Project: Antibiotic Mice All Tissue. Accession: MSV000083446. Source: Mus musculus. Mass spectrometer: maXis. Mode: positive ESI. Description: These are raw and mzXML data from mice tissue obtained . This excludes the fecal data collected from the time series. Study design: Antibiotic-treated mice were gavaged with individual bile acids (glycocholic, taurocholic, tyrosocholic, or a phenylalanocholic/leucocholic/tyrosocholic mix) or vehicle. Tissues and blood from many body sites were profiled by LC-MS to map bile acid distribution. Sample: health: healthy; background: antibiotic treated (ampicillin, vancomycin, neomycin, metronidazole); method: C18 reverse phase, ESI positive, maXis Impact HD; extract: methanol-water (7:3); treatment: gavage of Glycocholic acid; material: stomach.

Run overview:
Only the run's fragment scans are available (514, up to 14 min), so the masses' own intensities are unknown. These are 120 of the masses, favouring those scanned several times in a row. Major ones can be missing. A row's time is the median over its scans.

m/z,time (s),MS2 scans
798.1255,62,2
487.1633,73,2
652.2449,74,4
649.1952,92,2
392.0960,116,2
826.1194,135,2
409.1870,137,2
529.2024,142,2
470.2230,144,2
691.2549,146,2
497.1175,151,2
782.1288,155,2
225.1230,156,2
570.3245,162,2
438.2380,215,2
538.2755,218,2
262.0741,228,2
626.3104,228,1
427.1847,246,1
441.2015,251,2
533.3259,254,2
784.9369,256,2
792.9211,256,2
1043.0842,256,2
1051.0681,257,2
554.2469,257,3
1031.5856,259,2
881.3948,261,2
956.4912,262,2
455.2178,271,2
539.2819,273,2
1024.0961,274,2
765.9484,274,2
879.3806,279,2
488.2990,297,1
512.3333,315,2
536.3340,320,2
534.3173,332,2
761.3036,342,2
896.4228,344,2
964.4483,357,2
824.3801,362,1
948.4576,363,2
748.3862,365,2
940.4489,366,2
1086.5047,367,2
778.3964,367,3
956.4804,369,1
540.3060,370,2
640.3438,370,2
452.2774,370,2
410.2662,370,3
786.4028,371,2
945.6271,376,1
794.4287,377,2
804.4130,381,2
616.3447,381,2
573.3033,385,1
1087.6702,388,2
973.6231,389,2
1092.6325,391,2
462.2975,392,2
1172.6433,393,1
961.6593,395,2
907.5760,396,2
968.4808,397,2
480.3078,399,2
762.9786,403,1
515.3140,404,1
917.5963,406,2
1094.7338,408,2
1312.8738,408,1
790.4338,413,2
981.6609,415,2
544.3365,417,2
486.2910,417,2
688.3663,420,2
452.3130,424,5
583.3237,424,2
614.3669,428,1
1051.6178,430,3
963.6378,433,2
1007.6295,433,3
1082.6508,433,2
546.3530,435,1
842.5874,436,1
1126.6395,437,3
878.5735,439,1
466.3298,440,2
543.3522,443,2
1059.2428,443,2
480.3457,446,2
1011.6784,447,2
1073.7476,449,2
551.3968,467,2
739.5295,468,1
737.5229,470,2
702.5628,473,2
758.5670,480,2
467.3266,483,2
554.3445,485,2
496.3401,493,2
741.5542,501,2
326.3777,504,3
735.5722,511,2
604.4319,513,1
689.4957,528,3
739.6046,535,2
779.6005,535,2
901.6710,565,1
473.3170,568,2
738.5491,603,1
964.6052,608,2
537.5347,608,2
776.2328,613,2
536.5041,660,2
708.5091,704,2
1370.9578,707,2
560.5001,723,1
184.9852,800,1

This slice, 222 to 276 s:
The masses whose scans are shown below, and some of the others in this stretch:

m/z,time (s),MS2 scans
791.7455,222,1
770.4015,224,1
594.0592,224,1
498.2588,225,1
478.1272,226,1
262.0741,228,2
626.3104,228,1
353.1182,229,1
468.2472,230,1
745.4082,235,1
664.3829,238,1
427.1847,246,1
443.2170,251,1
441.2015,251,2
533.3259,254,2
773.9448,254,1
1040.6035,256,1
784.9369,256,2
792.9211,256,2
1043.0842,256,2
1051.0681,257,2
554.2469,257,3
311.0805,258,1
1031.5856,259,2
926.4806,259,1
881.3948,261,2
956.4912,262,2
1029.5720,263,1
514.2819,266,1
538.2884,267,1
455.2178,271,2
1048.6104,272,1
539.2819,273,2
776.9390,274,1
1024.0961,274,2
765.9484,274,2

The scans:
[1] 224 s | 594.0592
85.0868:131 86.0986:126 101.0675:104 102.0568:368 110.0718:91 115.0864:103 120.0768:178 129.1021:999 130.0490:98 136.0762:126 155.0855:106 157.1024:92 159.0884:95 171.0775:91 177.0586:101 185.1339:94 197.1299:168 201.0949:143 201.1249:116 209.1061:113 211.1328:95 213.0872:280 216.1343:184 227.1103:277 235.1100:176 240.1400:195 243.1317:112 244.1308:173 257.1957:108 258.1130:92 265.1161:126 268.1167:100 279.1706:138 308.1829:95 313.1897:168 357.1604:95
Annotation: Fragments with one fitting formula: 155.0855 C12H11+, 136.0762 C8H10NO+, 130.0490 C5H8NO3+, 129.1021 C6H13N2O+, 115.0864 C5H11N2O+. No confident formula. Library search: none.

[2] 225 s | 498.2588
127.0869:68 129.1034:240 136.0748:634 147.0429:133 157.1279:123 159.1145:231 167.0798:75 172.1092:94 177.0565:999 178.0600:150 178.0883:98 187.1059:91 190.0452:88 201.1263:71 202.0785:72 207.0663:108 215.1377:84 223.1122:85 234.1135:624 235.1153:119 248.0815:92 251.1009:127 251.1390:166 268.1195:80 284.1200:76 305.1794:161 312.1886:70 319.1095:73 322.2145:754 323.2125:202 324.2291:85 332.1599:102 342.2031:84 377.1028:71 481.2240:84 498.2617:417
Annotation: Likely Di-feruloyl-spermidine, COc1cc(C=CC(=O)NCCCCNCCCNC(=O)C=Cc2ccc(O)c(OC)c2)ccc1O or a close isomer (C27H35N3O6, [M+H]+).
Peak formulas, by exact mass: m/z 127.0869 C6H11N2O+ | m/z 136.0748 C8H10NO+ | m/z 147.0429 C9H7O2+ | m/z 177.0565 C13H7N+• | m/z 190.0452 C5H8N3O5+ | m/z 201.1263 C14H17O+ | m/z 207.0663 C14H9NO+• | m/z 215.1377 C10H19N2O3+ | m/z 223.1122 C16H15O+ | m/z 234.1135 C16H14N2+• | m/z 248.0815 C15H10N3O+ | m/z 251.1009 C12H15N2O4+ | m/z 251.1390 C13H19N2O3+ | m/z 322.2145 C22H28NO+ | m/z 323.2125 C21H27N2O+ | m/z 332.1599 C17H22N3O4+ | m/z 498.2617 C27H36N3O6+ precursor
Ranked candidates for C27H35N3O6 [M+H]+: Di-feruloyl-spermidine, COc1cc(C=CC(=O)NCCCCNCCCNC(=O)C=Cc2ccc(O)c(OC)c2)ccc1O 0.31 | COc1cc(C=CC(=O)NCCCN(CCCCN)C(=O)C=Cc2ccc(O)c(OC)c2)ccc1O 0.08 | COc1cc(C=CC(=O)NCCCCN(CCCN)C(=O)C=Cc2ccc(O)c(OC)c2)ccc1O 0.04 | COc1cc(C=CC(=O)N(CCCCNCCCN)C(=O)C=Cc2ccc(O)c(OC)c2)ccc1O 0.03 | not listed 0.54

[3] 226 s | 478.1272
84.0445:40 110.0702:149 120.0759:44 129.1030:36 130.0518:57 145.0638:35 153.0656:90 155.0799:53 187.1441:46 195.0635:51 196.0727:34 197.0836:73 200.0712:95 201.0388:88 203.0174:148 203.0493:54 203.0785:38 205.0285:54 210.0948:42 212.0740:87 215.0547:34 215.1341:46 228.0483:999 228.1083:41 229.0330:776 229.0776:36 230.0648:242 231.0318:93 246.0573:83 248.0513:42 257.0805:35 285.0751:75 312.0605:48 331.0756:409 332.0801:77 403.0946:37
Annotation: [M+H]+ of C21H23N3O8S; a weak lead is CC1=C(SCC(NC(=O)CCC(N)C(=O)O)C(=O)NCC(=O)O)C(=O)c2ccccc2C1=O or something close to it. Class: Carboxylic acids and derivatives.
Peak formulas, by exact mass: m/z 84.0445 C4H6NO+ | m/z 110.0702 C5H8N3+ | m/z 120.0759 C3H10N3O2+ | m/z 153.0656 C7H9N2O2+ | m/z 197.0836 C7H17O4S+ | m/z 200.0712 C12H10NO2+ | m/z 201.0388 C8H9O6+ | m/z 203.0174 C7H7O7+ | m/z 210.0948 C11H16NOS+ | m/z 212.0740 C10H14NO2S+ | m/z 228.0483 C13H10NOS+ | m/z 229.0330 C9H9O7+ | m/z 230.0648 C9H12NO6+ | m/z 231.0318 C9H11O5S+ | m/z 246.0573 C13H12NO2S+ | m/z 312.0605 C15H10N3O5+ | m/z 331.0756 C16H15N2O4S+
Ranked candidates for C21H23N3O8S [M+H]+: CC1=C(SCC(NC(=O)CCC(N)C(=O)O)C(=O)NCC(=O)O)C(=O)c2ccccc2C1=O 0.41 | CC1=C(SCC(NC(=O)C(N)CCC(=O)O)C(=O)NCC(=O)O)C(=O)c2ccccc2C1=O 0.14 | NC(CCC(=O)NC(CSCC1=CC(=O)c2ccccc2C1=O)C(=O)NCC(=O)O)C(=O)O (in silico) 0.03 | not listed 0.42

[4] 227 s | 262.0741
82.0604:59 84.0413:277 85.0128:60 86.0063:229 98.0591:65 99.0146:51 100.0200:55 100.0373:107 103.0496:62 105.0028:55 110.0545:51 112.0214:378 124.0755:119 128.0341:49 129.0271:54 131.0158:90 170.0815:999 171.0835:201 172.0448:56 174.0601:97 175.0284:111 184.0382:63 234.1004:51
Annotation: Fragments with one fitting formula: 170.0815 C8H12NO3+, 124.0755 C7H10NO+. Candidate ion formulas, none certain: C10H16NO5S+, score 0.28. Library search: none.

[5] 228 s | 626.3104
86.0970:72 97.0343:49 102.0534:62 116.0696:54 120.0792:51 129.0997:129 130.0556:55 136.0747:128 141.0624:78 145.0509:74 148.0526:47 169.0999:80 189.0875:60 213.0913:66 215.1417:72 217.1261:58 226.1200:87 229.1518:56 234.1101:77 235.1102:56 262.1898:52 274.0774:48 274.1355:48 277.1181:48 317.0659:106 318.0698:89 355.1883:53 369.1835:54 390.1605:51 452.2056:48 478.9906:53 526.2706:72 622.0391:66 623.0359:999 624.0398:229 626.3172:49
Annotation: Best ion formula, uncertain: C29H45N4O11+. What was isolated is the M+1 isotope of that ion.

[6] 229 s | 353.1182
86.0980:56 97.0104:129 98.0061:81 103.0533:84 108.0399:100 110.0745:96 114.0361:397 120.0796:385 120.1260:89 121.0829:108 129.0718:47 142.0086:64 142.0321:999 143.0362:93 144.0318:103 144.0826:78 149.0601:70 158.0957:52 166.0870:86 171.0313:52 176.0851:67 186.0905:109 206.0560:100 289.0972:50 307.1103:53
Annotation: Likely formula C16H20N2O5S ([M+H]+, ion C16H21N2O5S+). Class: Carboxylic acids and derivatives.
Peak formulas, by exact mass: m/z 97.0104 C5H5S+ | m/z 98.0061 C4H4NS+ | m/z 103.0533 C8H7+ | m/z 114.0361 C5H8NS+ | m/z 120.0796 C8H10N+ | m/z 142.0321 C6H8NOS+ | m/z 149.0601 C9H9O2+ | m/z 158.0957 C11H12N+ | m/z 171.0313 C4H11O5S+ | m/z 186.0905 C12H12NO+ | m/z 206.0560 C11H10O4+• | m/z 307.1103 C15H19N2O3S+ loss of CH2O2

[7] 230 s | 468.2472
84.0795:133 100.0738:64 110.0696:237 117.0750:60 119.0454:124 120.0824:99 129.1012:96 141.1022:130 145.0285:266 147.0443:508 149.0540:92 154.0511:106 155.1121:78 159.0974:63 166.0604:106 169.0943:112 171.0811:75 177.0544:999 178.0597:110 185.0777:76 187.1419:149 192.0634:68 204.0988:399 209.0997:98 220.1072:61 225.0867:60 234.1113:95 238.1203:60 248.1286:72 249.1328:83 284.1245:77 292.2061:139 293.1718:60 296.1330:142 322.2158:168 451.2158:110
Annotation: [M+H]+ of C26H33N3O5; a weak lead is COc1cc(C=CC(=O)NCCCCNCCCNC(=O)C=Cc2ccc(O)cc2)ccc1O or something close to it.
Peak formulas, by exact mass: m/z 119.0454 C3H7N2O3+ | m/z 129.1012 C6H13N2O+ | m/z 141.1022 C7H13N2O+ | m/z 145.0285 C9H5O2+ | m/z 147.0443 C9H7O2+ | m/z 166.0604 C7H8N3O2+ | m/z 177.0544 C10H9O3+ | m/z 220.1072 C11H14N3O2+ | m/z 225.0867 C10H13N2O4+ | m/z 234.1113 C13H16NO3+ | m/z 248.1286 C14H18NO3+ | m/z 284.1245 C12H18N3O5+ | m/z 292.2061 C21H26N+ | m/z 322.2158 C22H28NO+
Ranked candidates for C26H33N3O5 [M+H]+: COc1cc(C=CC(=O)NCCCCNCCCNC(=O)C=Cc2ccc(O)cc2)ccc1O 0.15 | COc1cc(C=CC(=O)NCCCNCCCCNC(=O)C=Cc2ccc(O)cc2)ccc1O 0.05 | COc1cc(C=CC(=O)N(CCCCN)CCCNC(=O)C=Cc2ccc(O)cc2)ccc1O 0.04 | not listed 0.76

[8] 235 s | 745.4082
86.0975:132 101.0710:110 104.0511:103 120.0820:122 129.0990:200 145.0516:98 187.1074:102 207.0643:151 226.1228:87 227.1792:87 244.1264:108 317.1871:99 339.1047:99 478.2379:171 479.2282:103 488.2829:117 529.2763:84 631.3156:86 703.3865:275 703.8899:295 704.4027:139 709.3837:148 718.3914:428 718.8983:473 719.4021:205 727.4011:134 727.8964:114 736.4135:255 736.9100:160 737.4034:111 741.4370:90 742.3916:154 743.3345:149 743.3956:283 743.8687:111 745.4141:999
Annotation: Precursor loses 2 H2O to 709.3837. Fragments with one fitting formula: 101.0710 C4H9N2O+. No confident formula. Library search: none.

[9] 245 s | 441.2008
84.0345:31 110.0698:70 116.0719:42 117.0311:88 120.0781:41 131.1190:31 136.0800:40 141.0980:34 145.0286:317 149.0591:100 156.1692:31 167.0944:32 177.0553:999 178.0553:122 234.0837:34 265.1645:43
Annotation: Best ion formula, uncertain: C24H29N2O6+. This scan alone may not settle the call.

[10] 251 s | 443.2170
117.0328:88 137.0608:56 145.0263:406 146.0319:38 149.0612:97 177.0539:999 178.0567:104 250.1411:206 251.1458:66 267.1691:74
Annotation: The ion is C24H31N2O6+. Class: Cinnamic acids and derivatives.
Peak formulas, by exact mass: m/z 117.0328 C8H5O+ | m/z 177.0539 C10H9O3+ | m/z 267.1691 C14H23N2O3+

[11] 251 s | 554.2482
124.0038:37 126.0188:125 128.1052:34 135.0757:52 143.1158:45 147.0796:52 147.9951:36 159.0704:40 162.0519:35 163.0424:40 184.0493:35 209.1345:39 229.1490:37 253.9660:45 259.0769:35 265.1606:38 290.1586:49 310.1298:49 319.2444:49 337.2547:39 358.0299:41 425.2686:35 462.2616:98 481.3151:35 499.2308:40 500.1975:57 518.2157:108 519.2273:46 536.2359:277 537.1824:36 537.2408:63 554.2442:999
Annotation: Precursor loses H2O to 536.2359. Fragments with one fitting formula: 126.0188 C5H4NO3+. No confident formula. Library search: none.

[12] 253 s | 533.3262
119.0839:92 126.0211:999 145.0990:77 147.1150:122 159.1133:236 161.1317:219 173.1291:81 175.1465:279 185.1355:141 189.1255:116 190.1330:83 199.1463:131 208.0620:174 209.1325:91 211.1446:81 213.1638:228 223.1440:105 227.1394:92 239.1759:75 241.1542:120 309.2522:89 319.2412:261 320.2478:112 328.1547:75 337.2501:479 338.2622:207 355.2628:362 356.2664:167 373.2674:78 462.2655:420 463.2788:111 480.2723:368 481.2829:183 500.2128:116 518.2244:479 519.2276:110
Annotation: Likely formula C26H45NO7S ([M+NH4]+, ion C26H49N2O7S+). Class: Steroids and steroid derivatives.
Peak formulas, by exact mass: m/z 126.0211 C2H8NO3S+ | m/z 159.1133 C7H15N2O2+ | m/z 161.1317 C12H17+ | m/z 185.1355 C11H21S+ | m/z 208.0620 C13H8N2O+• | m/z 209.1325 C16H17+ | m/z 211.1446 C11H19N2O2+ | m/z 213.1638 C16H21+ | m/z 223.1440 C12H19N2O2+ | m/z 227.1394 C11H19N2O3+ | m/z 239.1759 C13H23N2O2+ | m/z 241.1542 C12H21N2O3+ | m/z 309.2522 C18H33N2O2+ | m/z 355.2628 C24H35O2+ | m/z 462.2655 C26H40NO4S+ | m/z 481.2829 C26H43NO5S+•
Ranked candidates for C26H45NO7S [M+NH4]+: taurohyocholic acid, CC(CCC(=O)NCCS(=O)(=O)O)C1CCC2C3C(O)C(O)C4CC(O)CCC4(C)C3CCC12C 0.27 | CC(CCC(=O)NCCS(=O)(=O)O)C1CCC2C3(O)CCC4CC(O)CCC4(C)C3CC(O)C12C 0.05 | CC(CCC(=O)NCCS(=O)(=O)O)C1CCC2(O)C3C(O)CC4CC(O)CCC4(C)C3CCC12C 0.04 | not listed 0.64

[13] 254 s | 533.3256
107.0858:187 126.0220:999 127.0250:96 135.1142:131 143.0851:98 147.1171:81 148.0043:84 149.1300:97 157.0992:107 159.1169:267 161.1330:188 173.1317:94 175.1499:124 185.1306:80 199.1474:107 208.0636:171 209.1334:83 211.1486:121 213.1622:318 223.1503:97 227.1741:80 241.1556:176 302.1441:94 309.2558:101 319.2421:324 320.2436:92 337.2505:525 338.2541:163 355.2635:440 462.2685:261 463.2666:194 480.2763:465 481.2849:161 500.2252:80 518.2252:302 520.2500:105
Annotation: Likely taurohyocholic acid, CC(CCC(=O)NCCS(=O)(=O)O)C1CCC2C3C(O)C(O)C4CC(O)CCC4(C)C3CCC12C or a close isomer (C26H45NO7S, [M+NH4]+). Class: Steroids and steroid derivatives.
Peak formulas, by exact mass: m/z 107.0858 C8H11+ | m/z 126.0220 C2H8NO3S+ | m/z 143.0851 C11H11+ | m/z 147.1171 C11H15+ | m/z 159.1169 C12H15+ | m/z 161.1330 C12H17+ | m/z 173.1317 C13H17+ | m/z 199.1474 C15H19+ | m/z 208.0636 C7H14NO4S+ | m/z 211.1486 C16H19+ | m/z 213.1622 C16H21+ | m/z 223.1503 C14H23S+ | m/z 227.1741 C12H23N2O2+ | m/z 309.2558 C23H33+ | m/z 355.2635 C24H35O2+ | m/z 462.2685 C26H40NO4S+ | m/z 480.2763 C26H42NO5S+ loss of 2 H2O + NH3 | m/z 481.2849 C26H43NO5S+•
Ranked candidates for C26H45NO7S [M+NH4]+: taurohyocholic acid, CC(CCC(=O)NCCS(=O)(=O)O)C1CCC2C3C(O)C(O)C4CC(O)CCC4(C)C3CCC12C 0.17 | CC(CCC(=O)NCCS(=O)(=O)O)C1CCC2C3(O)CCC4CC(O)CCC4(C)C3CC(O)C12C 0.06 | not listed 0.77

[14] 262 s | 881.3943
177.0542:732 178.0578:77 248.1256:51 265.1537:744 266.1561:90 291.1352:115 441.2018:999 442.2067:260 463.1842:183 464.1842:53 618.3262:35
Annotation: The ion is C48H57N4O12+.
Peak formulas, by exact mass: m/z 177.0542 C10H9O3+ | m/z 265.1537 C14H21N2O3+ | m/z 291.1352 C18H17N3O+• | m/z 441.2018 C24H29N2O6+ | m/z 463.1842 C26H27N2O6+

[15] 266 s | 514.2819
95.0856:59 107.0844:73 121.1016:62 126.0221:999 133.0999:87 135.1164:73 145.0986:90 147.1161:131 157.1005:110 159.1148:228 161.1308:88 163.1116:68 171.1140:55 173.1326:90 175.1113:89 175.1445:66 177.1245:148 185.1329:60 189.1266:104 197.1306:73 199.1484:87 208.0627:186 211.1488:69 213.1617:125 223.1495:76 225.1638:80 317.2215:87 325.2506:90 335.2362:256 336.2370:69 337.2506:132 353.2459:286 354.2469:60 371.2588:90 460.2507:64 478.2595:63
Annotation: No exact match. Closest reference: taurohyocholic acid, CC(CCC(=O)NCCS(=O)(=O)O)C1CCC2C3C(O)C(O)C4CC(O)CCC4(C)C3CCC12C ([M+H-2H2O]+ 480.2778), shifted by +34.0055 (+H2O2). Ion formula C26H44NO7S+. The scaffold is a hypothesis.
Peak formulas, by exact mass: m/z 126.0221 C2H8NO3S+ | m/z 133.0999 C10H13+ | m/z 135.1164 C10H15+ | m/z 147.1161 C11H15+ | m/z 157.1005 C12H13+ | m/z 163.1116 C11H15O+ | m/z 173.1326 C13H17+ | m/z 175.1113 C12H15O+ | m/z 185.1329 C14H17+ | m/z 189.1266 C13H17O+ | m/z 199.1484 C15H19+ | m/z 208.0627 C7H14NO4S+ | m/z 211.1488 C16H19+ | m/z 225.1638 C17H21+ | m/z 337.2506 C24H33O+ | m/z 353.2459 C24H33O2+

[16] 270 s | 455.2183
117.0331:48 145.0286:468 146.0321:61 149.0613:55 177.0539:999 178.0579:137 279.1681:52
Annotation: Likely formula C25H30N2O6 ([M+H]+, ion C25H31N2O6+). Class: Cinnamic acids and derivatives.
Peak formulas, by exact mass: m/z 117.0331 C8H5O+ | m/z 145.0286 C9H5O2+ | m/z 177.0539 C10H9O3+ | m/z 279.1681 C15H23N2O3+
Ranked candidates for C25H30N2O6 [M+H]+: COc1cc(C=CC(=O)NCCCCCNC(=O)C=Cc2ccc(O)c(OC)c2)ccc1O (in silico) 0.21 | not listed 0.79

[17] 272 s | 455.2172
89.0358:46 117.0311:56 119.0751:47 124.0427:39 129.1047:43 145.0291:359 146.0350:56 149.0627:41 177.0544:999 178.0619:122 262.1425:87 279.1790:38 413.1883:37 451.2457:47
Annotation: Likely formula C25H30N2O6 ([M+H]+, ion C25H31N2O6+). This scan alone may not settle the call.
Peak formulas, by exact mass: m/z 177.0544 C10H9O3+ | m/z 178.0619 C10H10O3+• | m/z 262.1425 C15H20NO3+
Ranked candidates for C25H30N2O6 [M+H]+: COc1cc(C=CC(=O)CC(=O)C=Cc2ccc(OCCN)c(OC)c2)ccc1OCCN 0.07 | COc1cc(C=CC(=O)N(C)CCCN(C)C(=O)C=Cc2ccc(O)c(OC)c2)ccc1O 0.03 | not listed 0.90

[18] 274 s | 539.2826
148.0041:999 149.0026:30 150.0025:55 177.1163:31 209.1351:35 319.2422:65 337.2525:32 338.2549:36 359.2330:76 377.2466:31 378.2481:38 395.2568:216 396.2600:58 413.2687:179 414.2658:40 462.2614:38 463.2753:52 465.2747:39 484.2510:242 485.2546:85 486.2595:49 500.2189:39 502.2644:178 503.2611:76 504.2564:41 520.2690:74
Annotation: Likely Taurocholic acid, CC(CCC(=O)NCCS(=O)(=O)O)C1CCC2C3C(O)CC4CC(O)CCC4(C)C3CC(O)C12C or a close isomer (C26H45NO7S, [M+Na]+). What was isolated is the M+1 isotope of that ion.

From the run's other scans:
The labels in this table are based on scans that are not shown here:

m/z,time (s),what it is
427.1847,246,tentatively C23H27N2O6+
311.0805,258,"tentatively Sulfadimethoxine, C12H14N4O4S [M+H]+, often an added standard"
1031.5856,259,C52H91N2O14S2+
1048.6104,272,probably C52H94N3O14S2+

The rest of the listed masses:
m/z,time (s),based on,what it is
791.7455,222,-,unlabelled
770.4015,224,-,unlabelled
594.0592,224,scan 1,unlabelled
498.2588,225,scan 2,"likely Di-feruloyl-spermidine or an isomer, C27H35N3O6 [M+H]+"
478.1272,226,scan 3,"tentatively CC1=C(SCC(NC(=O)CCC(N)C(=O)O)C(=O)NCC(=O)O)C(=O)c2ccccc2C1=O or an isomer, C21H23N3O8S [M+H]+"
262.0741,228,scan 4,unlabelled
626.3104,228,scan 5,perhaps an isotope peak of C29H45N4O11+
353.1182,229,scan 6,probably C16H20N2O5S [M+H]+
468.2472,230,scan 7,"tentatively COc1cc(C=CC(=O)NCCCCNCCCNC(=O)C=Cc2ccc(O)cc2)ccc1O or an isomer, C26H33N3O5 [M+H]+"
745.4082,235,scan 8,unlabelled
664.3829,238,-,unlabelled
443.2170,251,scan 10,C24H31N2O6+
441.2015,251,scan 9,tentatively C24H29N2O6+
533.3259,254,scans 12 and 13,"likely taurohyocholic acid or an isomer, C26H45NO7S [M+NH4]+"
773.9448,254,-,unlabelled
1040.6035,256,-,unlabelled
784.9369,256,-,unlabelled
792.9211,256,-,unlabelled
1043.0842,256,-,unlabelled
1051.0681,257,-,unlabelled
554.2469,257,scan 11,unlabelled
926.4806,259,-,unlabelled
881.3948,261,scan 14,C48H57N4O12+
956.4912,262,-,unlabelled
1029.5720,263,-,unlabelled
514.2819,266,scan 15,C26H44NO7S+
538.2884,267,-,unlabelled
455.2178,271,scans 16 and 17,probably C25H30N2O6 [M+H]+
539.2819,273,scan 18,perhaps an isotope peak of C26H45NNaO7S+
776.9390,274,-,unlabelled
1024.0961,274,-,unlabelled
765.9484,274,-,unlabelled